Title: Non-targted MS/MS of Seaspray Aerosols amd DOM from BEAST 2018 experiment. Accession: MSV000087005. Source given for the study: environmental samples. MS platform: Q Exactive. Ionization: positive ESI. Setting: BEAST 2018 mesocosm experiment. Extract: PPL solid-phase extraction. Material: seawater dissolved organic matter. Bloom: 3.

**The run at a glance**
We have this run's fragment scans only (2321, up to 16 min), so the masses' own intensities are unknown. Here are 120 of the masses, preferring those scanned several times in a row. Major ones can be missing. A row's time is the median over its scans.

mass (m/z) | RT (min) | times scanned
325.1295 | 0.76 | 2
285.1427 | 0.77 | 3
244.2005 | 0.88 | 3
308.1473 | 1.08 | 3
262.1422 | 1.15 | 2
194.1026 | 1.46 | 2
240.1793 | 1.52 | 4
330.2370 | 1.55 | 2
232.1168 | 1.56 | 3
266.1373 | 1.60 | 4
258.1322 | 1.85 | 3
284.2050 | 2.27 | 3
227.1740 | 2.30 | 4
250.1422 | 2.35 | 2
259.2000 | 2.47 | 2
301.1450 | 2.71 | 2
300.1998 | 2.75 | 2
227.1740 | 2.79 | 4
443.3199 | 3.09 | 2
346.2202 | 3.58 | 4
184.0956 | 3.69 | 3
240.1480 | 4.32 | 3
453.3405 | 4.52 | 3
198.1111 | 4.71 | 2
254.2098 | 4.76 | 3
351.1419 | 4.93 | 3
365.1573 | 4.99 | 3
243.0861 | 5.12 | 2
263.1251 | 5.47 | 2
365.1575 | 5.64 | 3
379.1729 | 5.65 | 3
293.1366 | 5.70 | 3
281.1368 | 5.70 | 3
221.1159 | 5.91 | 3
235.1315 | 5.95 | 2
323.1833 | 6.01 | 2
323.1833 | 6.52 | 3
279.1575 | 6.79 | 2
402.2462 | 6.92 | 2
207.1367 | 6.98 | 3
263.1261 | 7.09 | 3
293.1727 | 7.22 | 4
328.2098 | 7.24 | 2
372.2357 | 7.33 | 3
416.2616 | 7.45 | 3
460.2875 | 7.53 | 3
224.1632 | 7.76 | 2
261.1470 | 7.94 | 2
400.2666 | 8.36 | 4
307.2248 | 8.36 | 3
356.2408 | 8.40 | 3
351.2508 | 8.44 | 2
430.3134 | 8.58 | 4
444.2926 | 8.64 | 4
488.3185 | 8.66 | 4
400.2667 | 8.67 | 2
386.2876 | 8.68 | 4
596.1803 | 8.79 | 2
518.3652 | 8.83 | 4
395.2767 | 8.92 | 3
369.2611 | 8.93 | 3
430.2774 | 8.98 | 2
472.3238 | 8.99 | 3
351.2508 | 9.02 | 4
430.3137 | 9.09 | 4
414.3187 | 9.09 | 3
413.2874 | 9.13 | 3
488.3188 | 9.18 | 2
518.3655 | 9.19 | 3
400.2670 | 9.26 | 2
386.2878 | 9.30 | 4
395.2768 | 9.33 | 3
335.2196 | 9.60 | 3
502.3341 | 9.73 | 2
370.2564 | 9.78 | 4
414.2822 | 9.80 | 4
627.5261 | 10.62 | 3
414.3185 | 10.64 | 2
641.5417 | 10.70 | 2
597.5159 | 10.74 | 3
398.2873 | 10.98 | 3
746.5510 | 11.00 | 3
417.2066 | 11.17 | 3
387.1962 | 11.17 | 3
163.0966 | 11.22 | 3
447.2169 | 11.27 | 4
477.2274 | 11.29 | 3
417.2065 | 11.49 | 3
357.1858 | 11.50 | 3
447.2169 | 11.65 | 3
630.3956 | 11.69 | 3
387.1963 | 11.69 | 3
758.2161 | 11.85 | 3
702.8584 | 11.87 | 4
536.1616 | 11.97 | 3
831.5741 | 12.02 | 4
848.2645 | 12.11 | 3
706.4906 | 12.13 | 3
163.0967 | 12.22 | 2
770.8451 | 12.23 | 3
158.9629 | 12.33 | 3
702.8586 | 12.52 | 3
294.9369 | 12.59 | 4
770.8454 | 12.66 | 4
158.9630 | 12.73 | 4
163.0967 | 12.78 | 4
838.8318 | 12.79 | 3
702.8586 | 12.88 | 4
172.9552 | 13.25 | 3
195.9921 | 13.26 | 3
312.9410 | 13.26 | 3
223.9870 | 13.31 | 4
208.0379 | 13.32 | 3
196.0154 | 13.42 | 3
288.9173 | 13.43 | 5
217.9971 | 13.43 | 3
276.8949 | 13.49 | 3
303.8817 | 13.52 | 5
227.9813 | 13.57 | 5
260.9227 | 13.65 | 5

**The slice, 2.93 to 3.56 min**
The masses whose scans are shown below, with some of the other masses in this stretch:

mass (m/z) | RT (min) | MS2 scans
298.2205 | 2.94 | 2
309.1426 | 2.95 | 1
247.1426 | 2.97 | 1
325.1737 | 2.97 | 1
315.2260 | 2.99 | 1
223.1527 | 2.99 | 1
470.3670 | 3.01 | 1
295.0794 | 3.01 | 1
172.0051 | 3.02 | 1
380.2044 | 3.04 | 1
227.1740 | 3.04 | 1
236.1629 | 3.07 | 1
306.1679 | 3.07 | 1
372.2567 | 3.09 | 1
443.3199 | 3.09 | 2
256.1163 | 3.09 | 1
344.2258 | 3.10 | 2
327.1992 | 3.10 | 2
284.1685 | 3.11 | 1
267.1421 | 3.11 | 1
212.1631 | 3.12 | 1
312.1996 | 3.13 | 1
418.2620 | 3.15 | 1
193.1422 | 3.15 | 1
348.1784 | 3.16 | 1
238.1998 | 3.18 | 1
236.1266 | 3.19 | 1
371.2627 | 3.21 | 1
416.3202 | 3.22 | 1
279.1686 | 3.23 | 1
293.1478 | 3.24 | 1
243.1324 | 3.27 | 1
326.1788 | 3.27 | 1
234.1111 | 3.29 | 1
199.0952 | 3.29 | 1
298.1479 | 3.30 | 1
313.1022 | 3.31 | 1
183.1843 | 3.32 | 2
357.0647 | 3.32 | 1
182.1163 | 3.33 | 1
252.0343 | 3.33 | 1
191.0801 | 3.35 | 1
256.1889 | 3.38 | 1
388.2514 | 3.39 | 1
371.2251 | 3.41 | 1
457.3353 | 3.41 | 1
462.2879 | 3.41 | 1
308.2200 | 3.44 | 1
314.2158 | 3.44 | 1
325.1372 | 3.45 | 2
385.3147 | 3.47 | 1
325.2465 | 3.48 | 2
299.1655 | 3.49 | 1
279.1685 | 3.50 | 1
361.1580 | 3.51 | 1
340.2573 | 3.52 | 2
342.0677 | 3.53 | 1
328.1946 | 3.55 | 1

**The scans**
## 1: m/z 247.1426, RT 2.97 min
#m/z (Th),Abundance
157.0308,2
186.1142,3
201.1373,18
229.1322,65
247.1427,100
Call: Composition C14H19N2O2+; not identified further.
Peak assignments: 201.1373 C13H17N2+ (loss of CH2O2); 229.1322 C14H17N2O+ (loss of H2O); 247.1427 C14H19N2O2+ precursor

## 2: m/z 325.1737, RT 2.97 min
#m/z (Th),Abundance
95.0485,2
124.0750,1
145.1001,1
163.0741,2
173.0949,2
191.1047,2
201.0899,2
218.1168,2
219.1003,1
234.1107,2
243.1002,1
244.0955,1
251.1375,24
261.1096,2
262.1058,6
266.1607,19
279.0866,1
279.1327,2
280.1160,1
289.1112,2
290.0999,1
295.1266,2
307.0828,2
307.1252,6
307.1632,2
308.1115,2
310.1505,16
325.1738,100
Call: Tentative composition C16H25N2O5+.
Peak assignments: 95.0485 C6H7O+; 124.0750 C7H10NO+; 145.1001 C11H13+; 163.0741 C10H11O2+; 173.0949 C12H13O+; 191.1047 C12H15O2+; 201.0899 C13H13O2+; 218.1168 C13H16NO2+; 219.1003 C13H15O3+; 234.1107 C13H16NO3+ (loss of C3H9NO2); 243.1002 C15H15O3+; 244.0955 C14H14NO3+; 251.1375 C13H19N2O3+ (loss of C3H6O2); 261.1096 C15H17O4+; 262.1058 C14H16NO4+; 266.1607 C14H22N2O3+•; 279.1327 C14H19N2O4+ (loss of C2H6O); 280.1160 C14H18NO5+ (loss of C2H7N); 295.1266 C14H19N2O5+ (loss of C2H6); 307.1632 C16H23N2O4+ (loss of H2O); 310.1505 C15H22N2O5+•; 325.1738 C16H25N2O5+ precursor

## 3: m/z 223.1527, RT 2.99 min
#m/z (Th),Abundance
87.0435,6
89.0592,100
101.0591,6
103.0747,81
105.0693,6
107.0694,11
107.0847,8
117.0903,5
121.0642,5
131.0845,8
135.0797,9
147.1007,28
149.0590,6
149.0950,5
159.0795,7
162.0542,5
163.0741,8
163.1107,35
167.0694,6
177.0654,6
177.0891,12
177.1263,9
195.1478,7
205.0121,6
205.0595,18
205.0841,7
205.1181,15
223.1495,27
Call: Likely formula C10H22O5 ([M+H]+, ion C10H23O5+).
Ranked candidates for C10H22O5 [M+H]+: CC(O)COC(C)COCCOCCO (in silico), p=16%; 2-[2-[2-(2-hydroxyethoxy)ethoxy]propoxy]propan-1-ol, CC(CO)OCC(C)OCCOCCO, p=8%; CC(CO)OC(C)COCCOCCO (in silico), p=3%; none of these, p=73%
Peak assignments: 87.0435 C4H7O2+; 89.0592 C4H9O2+; 101.0591 C5H9O2+; 103.0747 C5H11O2+; 105.0693 C8H9+; 107.0694 C4H11O3+; 107.0847 C8H11+; 117.0903 C6H13O2+; 121.0642 C8H9O+; 135.0797 C9H11O+; 147.1007 C7H15O3+ (loss of C3H8O2)

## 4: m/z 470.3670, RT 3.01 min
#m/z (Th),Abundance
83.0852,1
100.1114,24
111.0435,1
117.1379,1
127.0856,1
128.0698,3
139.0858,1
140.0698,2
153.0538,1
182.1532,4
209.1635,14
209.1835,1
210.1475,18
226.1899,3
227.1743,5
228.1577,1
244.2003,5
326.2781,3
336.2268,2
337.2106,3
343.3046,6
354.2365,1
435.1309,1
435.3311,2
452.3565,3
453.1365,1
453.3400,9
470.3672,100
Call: Likely formula C24H47N5O4 ([M+H]+, ion C24H48N5O4+).
Peak assignments: 83.0852 C6H11+; 100.1114 C6H14N+; 111.0435 C6H7O2+; 117.1379 C6H17N2+; 128.0698 C6H10NO2+; 139.0858 C7H11N2O+; 140.0698 C7H10NO2+; 182.1532 C11H20NO+; 209.1635 C12H21N2O+; 210.1475 C12H20NO2+; 226.1899 C12H24N3O+; 227.1743 C12H23N2O2+; 228.1577 C12H22NO3+; 244.2003 C12H26N3O2+; 326.2781 C18H36N3O2+; 343.3046 C18H39N4O2+; 354.2365 C18H32N3O4+; 435.3311 C24H43N4O3+ (loss of H2O + NH3); 452.3565 C24H46N5O3+ (loss of H2O); 453.3400 C24H45N4O4+ (loss of NH3); 470.3672 C24H48N5O4+ precursor

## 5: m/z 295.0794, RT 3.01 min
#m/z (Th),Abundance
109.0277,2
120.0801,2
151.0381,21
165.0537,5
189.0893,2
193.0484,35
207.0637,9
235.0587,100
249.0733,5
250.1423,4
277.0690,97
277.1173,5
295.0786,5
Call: Likely formula C14H14O7 ([M+H]+, ion C14H15O7+).
Peak assignments: 151.0381 C8H7O3+; 165.0537 C9H9O3+; 193.0484 C10H9O4+; 207.0637 C11H11O4+ (loss of C3H4O3); 235.0587 C12H11O5+ (loss of C2H4O2); 249.0733 C13H13O5+ (loss of CH2O2); 277.0690 C14H13O6+ (loss of H2O); 295.0786 C14H15O7+ precursor

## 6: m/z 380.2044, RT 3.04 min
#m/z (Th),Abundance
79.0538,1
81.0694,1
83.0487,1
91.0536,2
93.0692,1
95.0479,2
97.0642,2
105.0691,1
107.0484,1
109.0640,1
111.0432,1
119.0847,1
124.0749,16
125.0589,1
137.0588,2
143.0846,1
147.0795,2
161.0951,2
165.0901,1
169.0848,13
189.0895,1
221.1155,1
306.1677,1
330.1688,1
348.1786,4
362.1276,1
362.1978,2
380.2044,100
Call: Composition C20H30NO6+; not identified further.
Peak assignments: 79.0538 C6H7+; 81.0694 C6H9+; 83.0487 C5H7O+; 91.0536 C7H7+; 93.0692 C7H9+; 95.0479 C6H7O+; 97.0642 C6H9O+; 105.0691 C8H9+; 107.0484 C7H7O+; 109.0640 C7H9O+; 111.0432 C6H7O2+; 119.0847 C9H11+; 124.0749 C7H10NO+; 125.0589 C7H9O2+; 137.0588 C8H9O2+; 143.0846 C11H11+; 147.0795 C10H11O+; 161.0951 C11H13O+; 165.0901 C10H13O2+; 169.0848 C9H13O3+; 189.0895 C12H13O2+; 221.1155 C13H17O3+; 306.1677 C17H24NO4+ (loss of C3H6O2); 330.1688 C19H24NO4+; 348.1786 C19H26NO5+ (loss of CH4O); 380.2044 C20H30NO6+ precursor

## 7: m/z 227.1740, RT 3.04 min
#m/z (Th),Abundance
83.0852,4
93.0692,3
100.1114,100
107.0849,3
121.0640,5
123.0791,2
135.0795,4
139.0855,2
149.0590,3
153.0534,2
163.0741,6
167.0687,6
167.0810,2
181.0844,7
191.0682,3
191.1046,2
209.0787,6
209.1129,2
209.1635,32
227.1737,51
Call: [M+H]+ of C12H22N2O2; best candidate, uncertain: 1,8-diazacyclotetradecane-2,7-dione, O=C1CCCCC(=O)NCCCCCCN1.
Ranked candidates for C12H22N2O2 [M+H]+: 1,8-diazacyclotetradecane-2,7-dione, O=C1CCCCC(=O)NCCCCCCN1, p=59%; none of these, p=41%
Peak assignments: 100.1114 C6H14N+; 121.0640 C8H9O+; 135.0795 C9H11O+; 209.1635 C12H21N2O+ (loss of H2O); 227.1737 C12H23N2O2+ precursor

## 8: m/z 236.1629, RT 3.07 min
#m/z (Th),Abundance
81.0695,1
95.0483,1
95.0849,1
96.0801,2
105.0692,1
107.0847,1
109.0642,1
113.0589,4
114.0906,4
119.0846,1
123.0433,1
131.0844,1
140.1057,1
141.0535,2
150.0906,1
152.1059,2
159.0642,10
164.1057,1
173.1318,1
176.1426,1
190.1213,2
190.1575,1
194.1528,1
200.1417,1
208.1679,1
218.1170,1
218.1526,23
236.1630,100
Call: Composition C14H22NO2+; not identified further.
Peak assignments: 96.0801 C6H10N+; 105.0692 C8H9+; 113.0589 C6H9O2+; 114.0906 C6H12NO+; 119.0846 C9H11+; 123.0433 C7H7O2+; 140.1057 C8H14NO+ (loss of C6H8O); 152.1059 C9H14NO+ (loss of C5H8O); 164.1057 C10H14NO+ (loss of C4H8O); 190.1213 C12H16NO+ (loss of C2H6O); 194.1528 C12H20NO+ (loss of C2H2O); 218.1526 C14H20NO+ (loss of H2O); 236.1630 C14H22NO2+ precursor

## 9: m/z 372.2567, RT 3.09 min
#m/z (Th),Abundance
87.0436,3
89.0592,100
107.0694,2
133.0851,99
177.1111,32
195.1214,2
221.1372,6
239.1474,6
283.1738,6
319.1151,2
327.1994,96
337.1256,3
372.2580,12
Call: Likely formula C16H34O8 ([M+NH4]+, ion C16H38NO8+). Likely class: Organooxygen compounds.
Ranked candidates for C16H34O8 [M+NH4]+: CCOCCOCCOCCOCCOCCOCCOCCO, p=20%; none of these, p=80%
Peak assignments: 89.0592 C4H9O2+; 133.0851 C6H13O3+; 177.1111 C8H17O4+; 239.1474 C10H23O6+; 283.1738 C12H27O7+ (loss of C4H11NO); 327.1994 C14H31O8+ (loss of C2H7N); 372.2580 C16H38NO8+ precursor

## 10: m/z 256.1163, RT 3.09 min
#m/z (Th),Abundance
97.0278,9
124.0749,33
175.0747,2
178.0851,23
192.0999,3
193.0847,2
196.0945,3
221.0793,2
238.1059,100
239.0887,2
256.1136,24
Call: Likely formula C12H17NO5 ([M+H]+, ion C12H18NO5+).
Ranked candidates for C12H17NO5 [M+H]+: Rubrobramide, CC(C)CC12NC(=O)C3(O)C(=O)CC(C)(OC13)O2, p=23%; CCC(C)C12NC(=O)C3(O)C(=O)CC(C)(OC31)O2, p=4%; COC(=O)CCC1C(=O)NC2(C)OC(=O)CC12C, p=4%; none of these, p=69%
Peak assignments: 97.0278 C5H5O2+; 124.0749 C7H10NO+; 178.0851 C10H12NO2+ (loss of C2H6O3); 238.1059 C12H16NO4+ (loss of H2O); 256.1136 C12H18NO5+ precursor

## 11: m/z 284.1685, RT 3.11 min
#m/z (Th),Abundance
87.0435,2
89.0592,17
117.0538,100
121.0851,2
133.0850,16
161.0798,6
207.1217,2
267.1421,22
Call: [M+NH4]+ of C11H22O7; best candidate, uncertain: COC(=O)COCCOCCOCCOCCO.
Ranked candidates for C11H22O7 [M+NH4]+: COC(=O)COCCOCCOCCOCCO, p=69%; none of these, p=31%
Peak assignments: 89.0592 C4H9O2+; 117.0538 C5H9O3+; 133.0850 C6H13O3+; 267.1421 C11H23O7+ (loss of NH3)

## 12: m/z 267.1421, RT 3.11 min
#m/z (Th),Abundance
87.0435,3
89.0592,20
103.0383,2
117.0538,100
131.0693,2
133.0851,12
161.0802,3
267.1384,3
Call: Elutes with scan 11, and together they fit one molecule, C11H22O7, as [M+NH4]+ there and [M+H]+ here. The ion is then C11H23O7+.
Peak assignments: 89.0592 C4H9O2+; 117.0538 C5H9O3+; 133.0851 C6H13O3+

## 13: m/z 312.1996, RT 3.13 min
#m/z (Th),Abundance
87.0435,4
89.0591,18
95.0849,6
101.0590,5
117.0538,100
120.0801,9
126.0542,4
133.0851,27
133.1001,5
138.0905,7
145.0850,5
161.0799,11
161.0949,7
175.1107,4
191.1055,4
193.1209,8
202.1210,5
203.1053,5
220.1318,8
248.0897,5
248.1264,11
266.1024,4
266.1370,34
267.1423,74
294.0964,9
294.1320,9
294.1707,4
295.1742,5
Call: Likely formula C13H26O7 ([M+NH4]+, ion C13H30NO7+).
Ranked candidates for C13H26O7 [M+NH4]+: CCOCCOCCOCCOCCOCC(=O)OC, p=11%; none of these, p=89%
Peak assignments: 87.0435 C4H7O2+; 89.0591 C4H9O2+; 95.0849 C7H11+; 101.0590 C5H9O2+; 117.0538 C5H9O3+; 133.0851 C6H13O3+; 133.1001 C10H13+; 145.0850 C7H13O3+; 161.0799 C7H13O4+; 161.0949 C11H13O+; 193.1209 C12H17O2+; 267.1423 C11H23O7+ (loss of C2H7N); 295.1742 C13H27O7+ (loss of NH3)

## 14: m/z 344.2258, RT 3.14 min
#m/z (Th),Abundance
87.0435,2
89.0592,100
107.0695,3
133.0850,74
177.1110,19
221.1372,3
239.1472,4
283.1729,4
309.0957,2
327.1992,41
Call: heptaethylene glycol, OCCOCCOCCOCCOCCOCCOCCO; C14H30O8, [M+NH4]+. No standard was run.
Ranked candidates for C14H30O8 [M+NH4]+: heptaethylene glycol, OCCOCCOCCOCCOCCOCCOCCO, p=96%; none of these, p=4%
Peak assignments: 89.0592 C4H9O2+ (*CCOCCO); 133.0850 C6H13O3+ (*CCOCCOCCO); 177.1110 C8H17O4+ (*CCOCCOCCOCCO); 327.1992 C14H31O8+ (loss of NH3)

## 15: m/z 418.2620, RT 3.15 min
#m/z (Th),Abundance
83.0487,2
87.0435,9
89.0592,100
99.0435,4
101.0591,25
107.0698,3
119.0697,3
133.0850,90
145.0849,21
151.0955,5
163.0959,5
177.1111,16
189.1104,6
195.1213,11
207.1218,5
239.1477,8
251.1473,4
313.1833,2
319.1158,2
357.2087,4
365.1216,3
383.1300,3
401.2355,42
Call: Likely formula C17H36O10 ([M+NH4]+, ion C17H40NO10+).
Ranked candidates for C17H36O10 [M+NH4]+: OCCOCCOCCOCCOCCOCC(O)COCCOCCO (in silico), p=8%; OCCOCCOCCOCCOCC(O)COCCOCCOCCO (in silico), p=7%; none of these, p=85%
Peak assignments: 87.0435 C4H7O2+; 89.0592 C4H9O2+; 99.0435 C5H7O2+; 101.0591 C5H9O2+; 133.0850 C6H13O3+; 145.0849 C7H13O3+; 151.0955 C6H15O4+; 163.0959 C7H15O4+; 177.1111 C8H17O4+; 189.1104 C9H17O4+; 195.1213 C8H19O5+; 207.1218 C9H19O5+; 239.1477 C10H23O6+; 401.2355 C17H37O10+ (loss of NH3)

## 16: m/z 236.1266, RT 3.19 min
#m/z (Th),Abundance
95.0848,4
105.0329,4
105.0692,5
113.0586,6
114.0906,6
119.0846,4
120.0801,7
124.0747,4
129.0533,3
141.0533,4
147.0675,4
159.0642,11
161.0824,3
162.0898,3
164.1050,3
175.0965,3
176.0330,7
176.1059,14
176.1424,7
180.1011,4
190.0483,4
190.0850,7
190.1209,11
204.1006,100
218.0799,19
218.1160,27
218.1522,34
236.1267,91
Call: Composition C13H18NO3+; not identified further.
Peak assignments: 105.0329 C7H5O+; 105.0692 C8H9+; 113.0586 C6H9O2+; 114.0906 C6H12NO+; 120.0801 C8H10N+; 124.0747 C7H10NO+; 176.1059 C11H14NO+ (loss of C2H4O2); 180.1011 C10H14NO2+ (loss of C3H4O); 190.0850 C11H12NO2+ (loss of C2H6O); 190.1209 C12H16NO+ (loss of CH2O2); 204.1006 C12H14NO2+ (loss of CH4O); 218.1160 C13H16NO2+ (loss of H2O); 236.1267 C13H18NO3+ precursor

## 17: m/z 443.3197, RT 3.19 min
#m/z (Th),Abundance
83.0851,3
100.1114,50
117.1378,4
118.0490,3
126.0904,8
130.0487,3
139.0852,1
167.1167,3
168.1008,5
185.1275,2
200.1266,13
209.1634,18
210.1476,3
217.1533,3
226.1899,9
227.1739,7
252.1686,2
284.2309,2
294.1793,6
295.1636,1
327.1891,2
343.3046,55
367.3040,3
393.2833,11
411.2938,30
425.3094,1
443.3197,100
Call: Likely formula C22H42N4O5 ([M+H]+, ion C22H43N4O5+). Likely class: Carboxylic acids and derivatives.
Ranked candidates for C22H42N4O5 [M+H]+: COC(=O)CC(=O)NCCCCCCNC(=O)CCCCC(=O)NCCCCCCN (in silico), p=16%; none of these, p=84%
Peak assignments: 83.0851 C6H11+; 100.1114 C6H14N+; 117.1378 C6H17N2+; 118.0490 C4H8NO3+; 126.0904 C7H12NO+; 130.0487 C5H8NO3+; 167.1167 C9H15N2O+; 168.1008 C9H14NO2+; 185.1275 C9H17N2O2+; 200.1266 C10H18NO3+; 209.1634 C12H21N2O+; 210.1476 C12H20NO2+; 217.1533 C10H21N2O3+; 226.1899 C12H24N3O+; 227.1739 C12H23N2O2+; 327.1891 C16H27N2O5+; 343.3046 C18H39N4O2+; 367.3040 C20H39N4O2+ (loss of C2H4O3); 393.2833 C21H37N4O3+; 411.2938 C21H39N4O4+ (loss of CH4O); 443.3197 C22H43N4O5+ precursor

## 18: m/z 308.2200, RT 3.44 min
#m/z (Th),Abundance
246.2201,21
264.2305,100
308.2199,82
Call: Tentative composition C18H30NO3+. Another ion of the same compound would help confirm this.
Peak assignments: 246.2201 C17H28N+ (loss of CH2O3); 264.2305 C17H30NO+ (loss of CO2); 308.2199 C18H30NO3+ precursor

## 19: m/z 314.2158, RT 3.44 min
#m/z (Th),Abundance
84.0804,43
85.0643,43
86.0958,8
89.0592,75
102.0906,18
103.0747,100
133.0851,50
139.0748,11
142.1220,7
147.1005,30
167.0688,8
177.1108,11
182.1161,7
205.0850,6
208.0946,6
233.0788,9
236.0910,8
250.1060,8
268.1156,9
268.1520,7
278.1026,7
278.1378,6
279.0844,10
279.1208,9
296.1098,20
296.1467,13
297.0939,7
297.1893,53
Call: Mass differences fit NH3 to 297.1893. Fragments with one fitting formula: 142.1220 C8H16NO+, 139.0748 C8H11O2+, 103.0747 C5H11O2+, 102.0906 C5H12NO+, 89.0592 C4H9O2+, 86.0958 C5H12N+, 85.0643 C5H9O+, 84.0804 C5H10N+. Possible markers: 89.0592 (polyethylene glycol unit), 84.0804 (lysine or pipecolate immonium).

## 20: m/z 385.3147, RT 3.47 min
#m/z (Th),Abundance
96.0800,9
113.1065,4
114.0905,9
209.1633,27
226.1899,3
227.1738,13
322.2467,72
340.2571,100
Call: Mass differences fit C2H7N to 340.2571. Tentative formulas, best first: C20H41N4O3+, score 0.82. Top candidate: [M+H]+ of C20H40N4O3. Under C20H41N4O3+: fragments: 340.2571 C18H34N3O3+, 322.2467 C18H32N3O2+, 227.1738 C12H23N2O2+, 209.1633 C12H21N2O+, 114.0905 C6H12NO+, 113.1065 C6H13N2+, 96.0800 C6H10N+.

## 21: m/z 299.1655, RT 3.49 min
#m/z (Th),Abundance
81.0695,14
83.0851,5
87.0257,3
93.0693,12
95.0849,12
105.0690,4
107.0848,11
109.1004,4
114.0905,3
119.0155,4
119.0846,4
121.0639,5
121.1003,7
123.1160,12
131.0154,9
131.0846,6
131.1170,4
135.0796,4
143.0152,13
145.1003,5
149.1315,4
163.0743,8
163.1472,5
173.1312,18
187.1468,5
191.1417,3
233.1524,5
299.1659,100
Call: Tentative composition C16H27O3S+.
Peak assignments: 81.0695 C6H9+; 83.0851 C6H11+; 87.0257 C4H7S+; 93.0693 C7H9+; 95.0849 C7H11+; 105.0690 C8H9+; 107.0848 C8H11+; 109.1004 C8H13+; 119.0155 C4H7O2S+; 119.0846 C9H11+; 121.0639 C8H9O+; 121.1003 C9H13+; 123.1160 C9H15+; 131.0154 C5H7O2S+; 131.0846 C10H11+; 135.0796 C9H11O+; 143.0152 C6H7O2S+; 145.1003 C11H13+; 149.1315 C11H17+; 163.0743 C10H11O2+; 163.1472 C12H19+; 173.1312 C13H17+; 187.1468 C14H19+; 191.1417 C13H19O+; 233.1524 C15H21O2+; 299.1659 C16H27O3S+ precursor

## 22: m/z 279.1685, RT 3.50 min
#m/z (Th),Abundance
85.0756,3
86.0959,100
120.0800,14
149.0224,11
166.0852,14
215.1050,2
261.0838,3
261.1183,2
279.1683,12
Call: Tentatively H-Leu-Phe-OH, CC(C)CC(N)C(=O)NC(Cc1ccccc1)C(=O)O or a related isomer (C15H22N2O3, [M+H]+). Likely class: Carboxylic acids and derivatives.
Ranked candidates for C15H22N2O3 [M+H]+: H-Leu-Phe-OH, CC(C)CC(N)C(=O)NC(Cc1ccccc1)C(=O)O, p=26%; H-Ile-Phe, CCC(C)C(N)C(=O)NC(Cc1ccccc1)C(=O)O, p=7%; none of these, p=67%
Peak assignments: 86.0959 C5H12N+; 120.0800 C8H10N+; 149.0224 C8H5O3+; 166.0852 C9H12NO2+; 279.1683 C15H23N2O3+ precursor

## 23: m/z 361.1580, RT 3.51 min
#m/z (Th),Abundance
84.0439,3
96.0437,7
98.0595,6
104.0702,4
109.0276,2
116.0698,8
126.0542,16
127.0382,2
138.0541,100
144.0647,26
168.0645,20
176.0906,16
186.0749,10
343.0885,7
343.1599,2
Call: Tentative composition C15H25N2O8+.
Ranked candidates: COC(=O)C(C)NC(=O)C(C)OC1C(O)C2COC(O2)C1NC(C)=O as [M+H]+ (in silico), p=9%; COC(=O)C(C)NC(=O)C(C)OC1C(O)C(CO)OC(O)C1NC(C)=O as [M+H-H2O]+ (in silico), p=4%; none of these, p=87%
Peak assignments: 96.0437 C5H6NO+; 98.0595 C5H8NO+; 104.0702 C4H10NO2+; 116.0698 C5H10NO2+; 126.0542 C6H8NO2+; 138.0541 C7H8NO2+; 144.0647 C6H10NO3+; 168.0645 C8H10NO3+; 176.0906 C7H14NO4+; 186.0749 C8H12NO4+

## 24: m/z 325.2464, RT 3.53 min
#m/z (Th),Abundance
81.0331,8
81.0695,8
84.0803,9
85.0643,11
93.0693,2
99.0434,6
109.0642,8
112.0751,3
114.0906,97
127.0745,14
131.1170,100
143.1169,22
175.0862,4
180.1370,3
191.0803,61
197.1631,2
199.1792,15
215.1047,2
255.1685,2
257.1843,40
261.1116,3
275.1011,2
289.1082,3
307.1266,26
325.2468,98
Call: Likely formula C18H32N2O3 ([M+H]+, ion C18H33N2O3+).
Peak assignments: 81.0331 C5H5O+; 81.0695 C6H9+; 84.0803 C5H10N+; 85.0643 C5H9O+; 99.0434 C5H7O2+; 109.0642 C7H9O+; 114.0906 C6H12NO+; 127.0745 C7H11O2+; 131.1170 C6H15N2O+; 143.1169 C7H15N2O+; 175.0862 C10H11N2O+; 199.1792 C11H23N2O+; 257.1843 C13H25N2O3+ (loss of C5H8); 325.2468 C18H33N2O3+ precursor

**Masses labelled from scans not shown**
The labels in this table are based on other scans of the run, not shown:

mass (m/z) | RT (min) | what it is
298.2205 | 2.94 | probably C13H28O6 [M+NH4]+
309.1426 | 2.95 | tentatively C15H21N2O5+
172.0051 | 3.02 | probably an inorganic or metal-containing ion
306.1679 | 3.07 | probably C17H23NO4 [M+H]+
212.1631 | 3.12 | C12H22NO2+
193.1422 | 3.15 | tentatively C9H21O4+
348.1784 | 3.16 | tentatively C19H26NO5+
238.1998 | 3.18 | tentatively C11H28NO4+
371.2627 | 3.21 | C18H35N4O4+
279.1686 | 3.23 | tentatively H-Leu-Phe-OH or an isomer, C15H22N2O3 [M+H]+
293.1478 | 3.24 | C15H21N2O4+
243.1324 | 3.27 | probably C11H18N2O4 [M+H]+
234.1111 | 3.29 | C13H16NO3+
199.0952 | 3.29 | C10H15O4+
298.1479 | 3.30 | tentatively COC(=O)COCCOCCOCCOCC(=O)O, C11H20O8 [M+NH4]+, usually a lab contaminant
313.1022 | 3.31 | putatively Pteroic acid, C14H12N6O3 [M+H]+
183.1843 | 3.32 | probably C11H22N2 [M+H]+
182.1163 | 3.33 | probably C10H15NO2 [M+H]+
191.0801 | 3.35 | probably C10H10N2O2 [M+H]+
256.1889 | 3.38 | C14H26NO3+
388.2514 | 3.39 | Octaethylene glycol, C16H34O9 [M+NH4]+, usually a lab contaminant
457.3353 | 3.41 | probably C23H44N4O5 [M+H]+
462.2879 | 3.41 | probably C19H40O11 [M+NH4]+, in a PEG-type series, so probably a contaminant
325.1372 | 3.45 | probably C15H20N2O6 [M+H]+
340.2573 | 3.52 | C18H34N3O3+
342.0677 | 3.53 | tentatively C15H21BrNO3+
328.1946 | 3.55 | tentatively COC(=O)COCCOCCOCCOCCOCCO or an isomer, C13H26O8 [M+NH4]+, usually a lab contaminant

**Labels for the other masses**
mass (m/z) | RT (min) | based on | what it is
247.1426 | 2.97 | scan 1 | C14H19N2O2+
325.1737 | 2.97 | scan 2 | tentatively C16H25N2O5+
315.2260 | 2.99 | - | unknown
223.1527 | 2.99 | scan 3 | probably C10H22O5 [M+H]+
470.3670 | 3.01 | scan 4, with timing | probably [2M+NH4]+ of the molecule that gives 227.1740 (tentatively 1,8-diazacyclotetradecane-2,7-dione), usually a lab contaminant
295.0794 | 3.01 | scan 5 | probably C14H14O7 [M+H]+
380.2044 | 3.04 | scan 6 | C20H30NO6+
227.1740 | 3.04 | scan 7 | tentatively 1,8-diazacyclotetradecane-2,7-dione, C12H22N2O2 [M+H]+, usually a lab contaminant
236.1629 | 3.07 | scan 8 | C14H22NO2+
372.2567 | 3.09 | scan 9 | probably C16H34O8 [M+NH4]+, in a PEG-type series, so probably a contaminant
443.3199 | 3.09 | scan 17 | probably C22H42N4O5 [M+H]+
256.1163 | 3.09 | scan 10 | probably C12H17NO5 [M+H]+
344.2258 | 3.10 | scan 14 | heptaethylene glycol, C14H30O8 [M+NH4]+, usually a lab contaminant
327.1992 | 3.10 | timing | probably [M+H]+ of the molecule that gives 344.2258 (heptaethylene glycol), usually a lab contaminant
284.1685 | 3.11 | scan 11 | tentatively COC(=O)COCCOCCOCCOCCO, C11H22O7 [M+NH4]+, usually a lab contaminant
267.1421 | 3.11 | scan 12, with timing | probably [M+H]+ of the molecule that gives 284.1685 (tentatively COC(=O)COCCOCCOCCOCCO), usually a lab contaminant
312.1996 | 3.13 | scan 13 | probably C13H26O7 [M+NH4]+
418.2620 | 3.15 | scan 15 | probably C17H36O10 [M+NH4]+, in a PEG-type series, so probably a contaminant
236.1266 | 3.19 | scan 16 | C13H18NO3+
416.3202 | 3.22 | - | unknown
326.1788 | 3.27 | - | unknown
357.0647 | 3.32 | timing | probably [M+2Na-H]+ of the molecule that gives 313.1022 (putatively Pteroic acid)
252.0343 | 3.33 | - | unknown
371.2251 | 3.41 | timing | probably [M+H]+ of the molecule that gives 388.2514 (Octaethylene glycol), usually a lab contaminant
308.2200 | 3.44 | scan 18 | tentatively C18H30NO3+
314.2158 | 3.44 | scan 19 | unknown
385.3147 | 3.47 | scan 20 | unknown
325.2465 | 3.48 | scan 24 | probably C18H32N2O3 [M+H]+
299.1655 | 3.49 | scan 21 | tentatively C16H27O3S+
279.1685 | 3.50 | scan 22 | tentatively H-Leu-Phe-OH or an isomer, C15H22N2O3 [M+H]+
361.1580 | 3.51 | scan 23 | tentatively C15H25N2O8+

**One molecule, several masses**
- At 3.04 min, 2 masses probably come from one molecule, tentatively 1,8-diazacyclotetradecane-2,7-dione (C12H22N2O2), usually a lab contaminant: 227.1740 [M+H]+ and 470.3670 [2M+NH4]+.
- At 3.10 min, 2 masses probably come from one molecule, heptaethylene glycol (C14H30O8), usually a lab contaminant: 344.2258 [M+NH4]+ and 327.1992 [M+H]+.
- At 3.11 min, 2 masses probably come from one molecule, tentatively COC(=O)COCCOCCOCCOCCO (C11H22O7), usually a lab contaminant: 284.1685 [M+NH4]+ and 267.1421 [M+H]+.
- At 3.31 min, 2 masses probably come from one molecule, putatively Pteroic acid (C14H12N6O3): 313.1022 [M+H]+ and 357.0647 [M+2Na-H]+.
- At 3.39 min, 2 masses probably come from one molecule, Octaethylene glycol (C16H34O9), usually a lab contaminant: 388.2514 [M+NH4]+ and 371.2251 [M+H]+.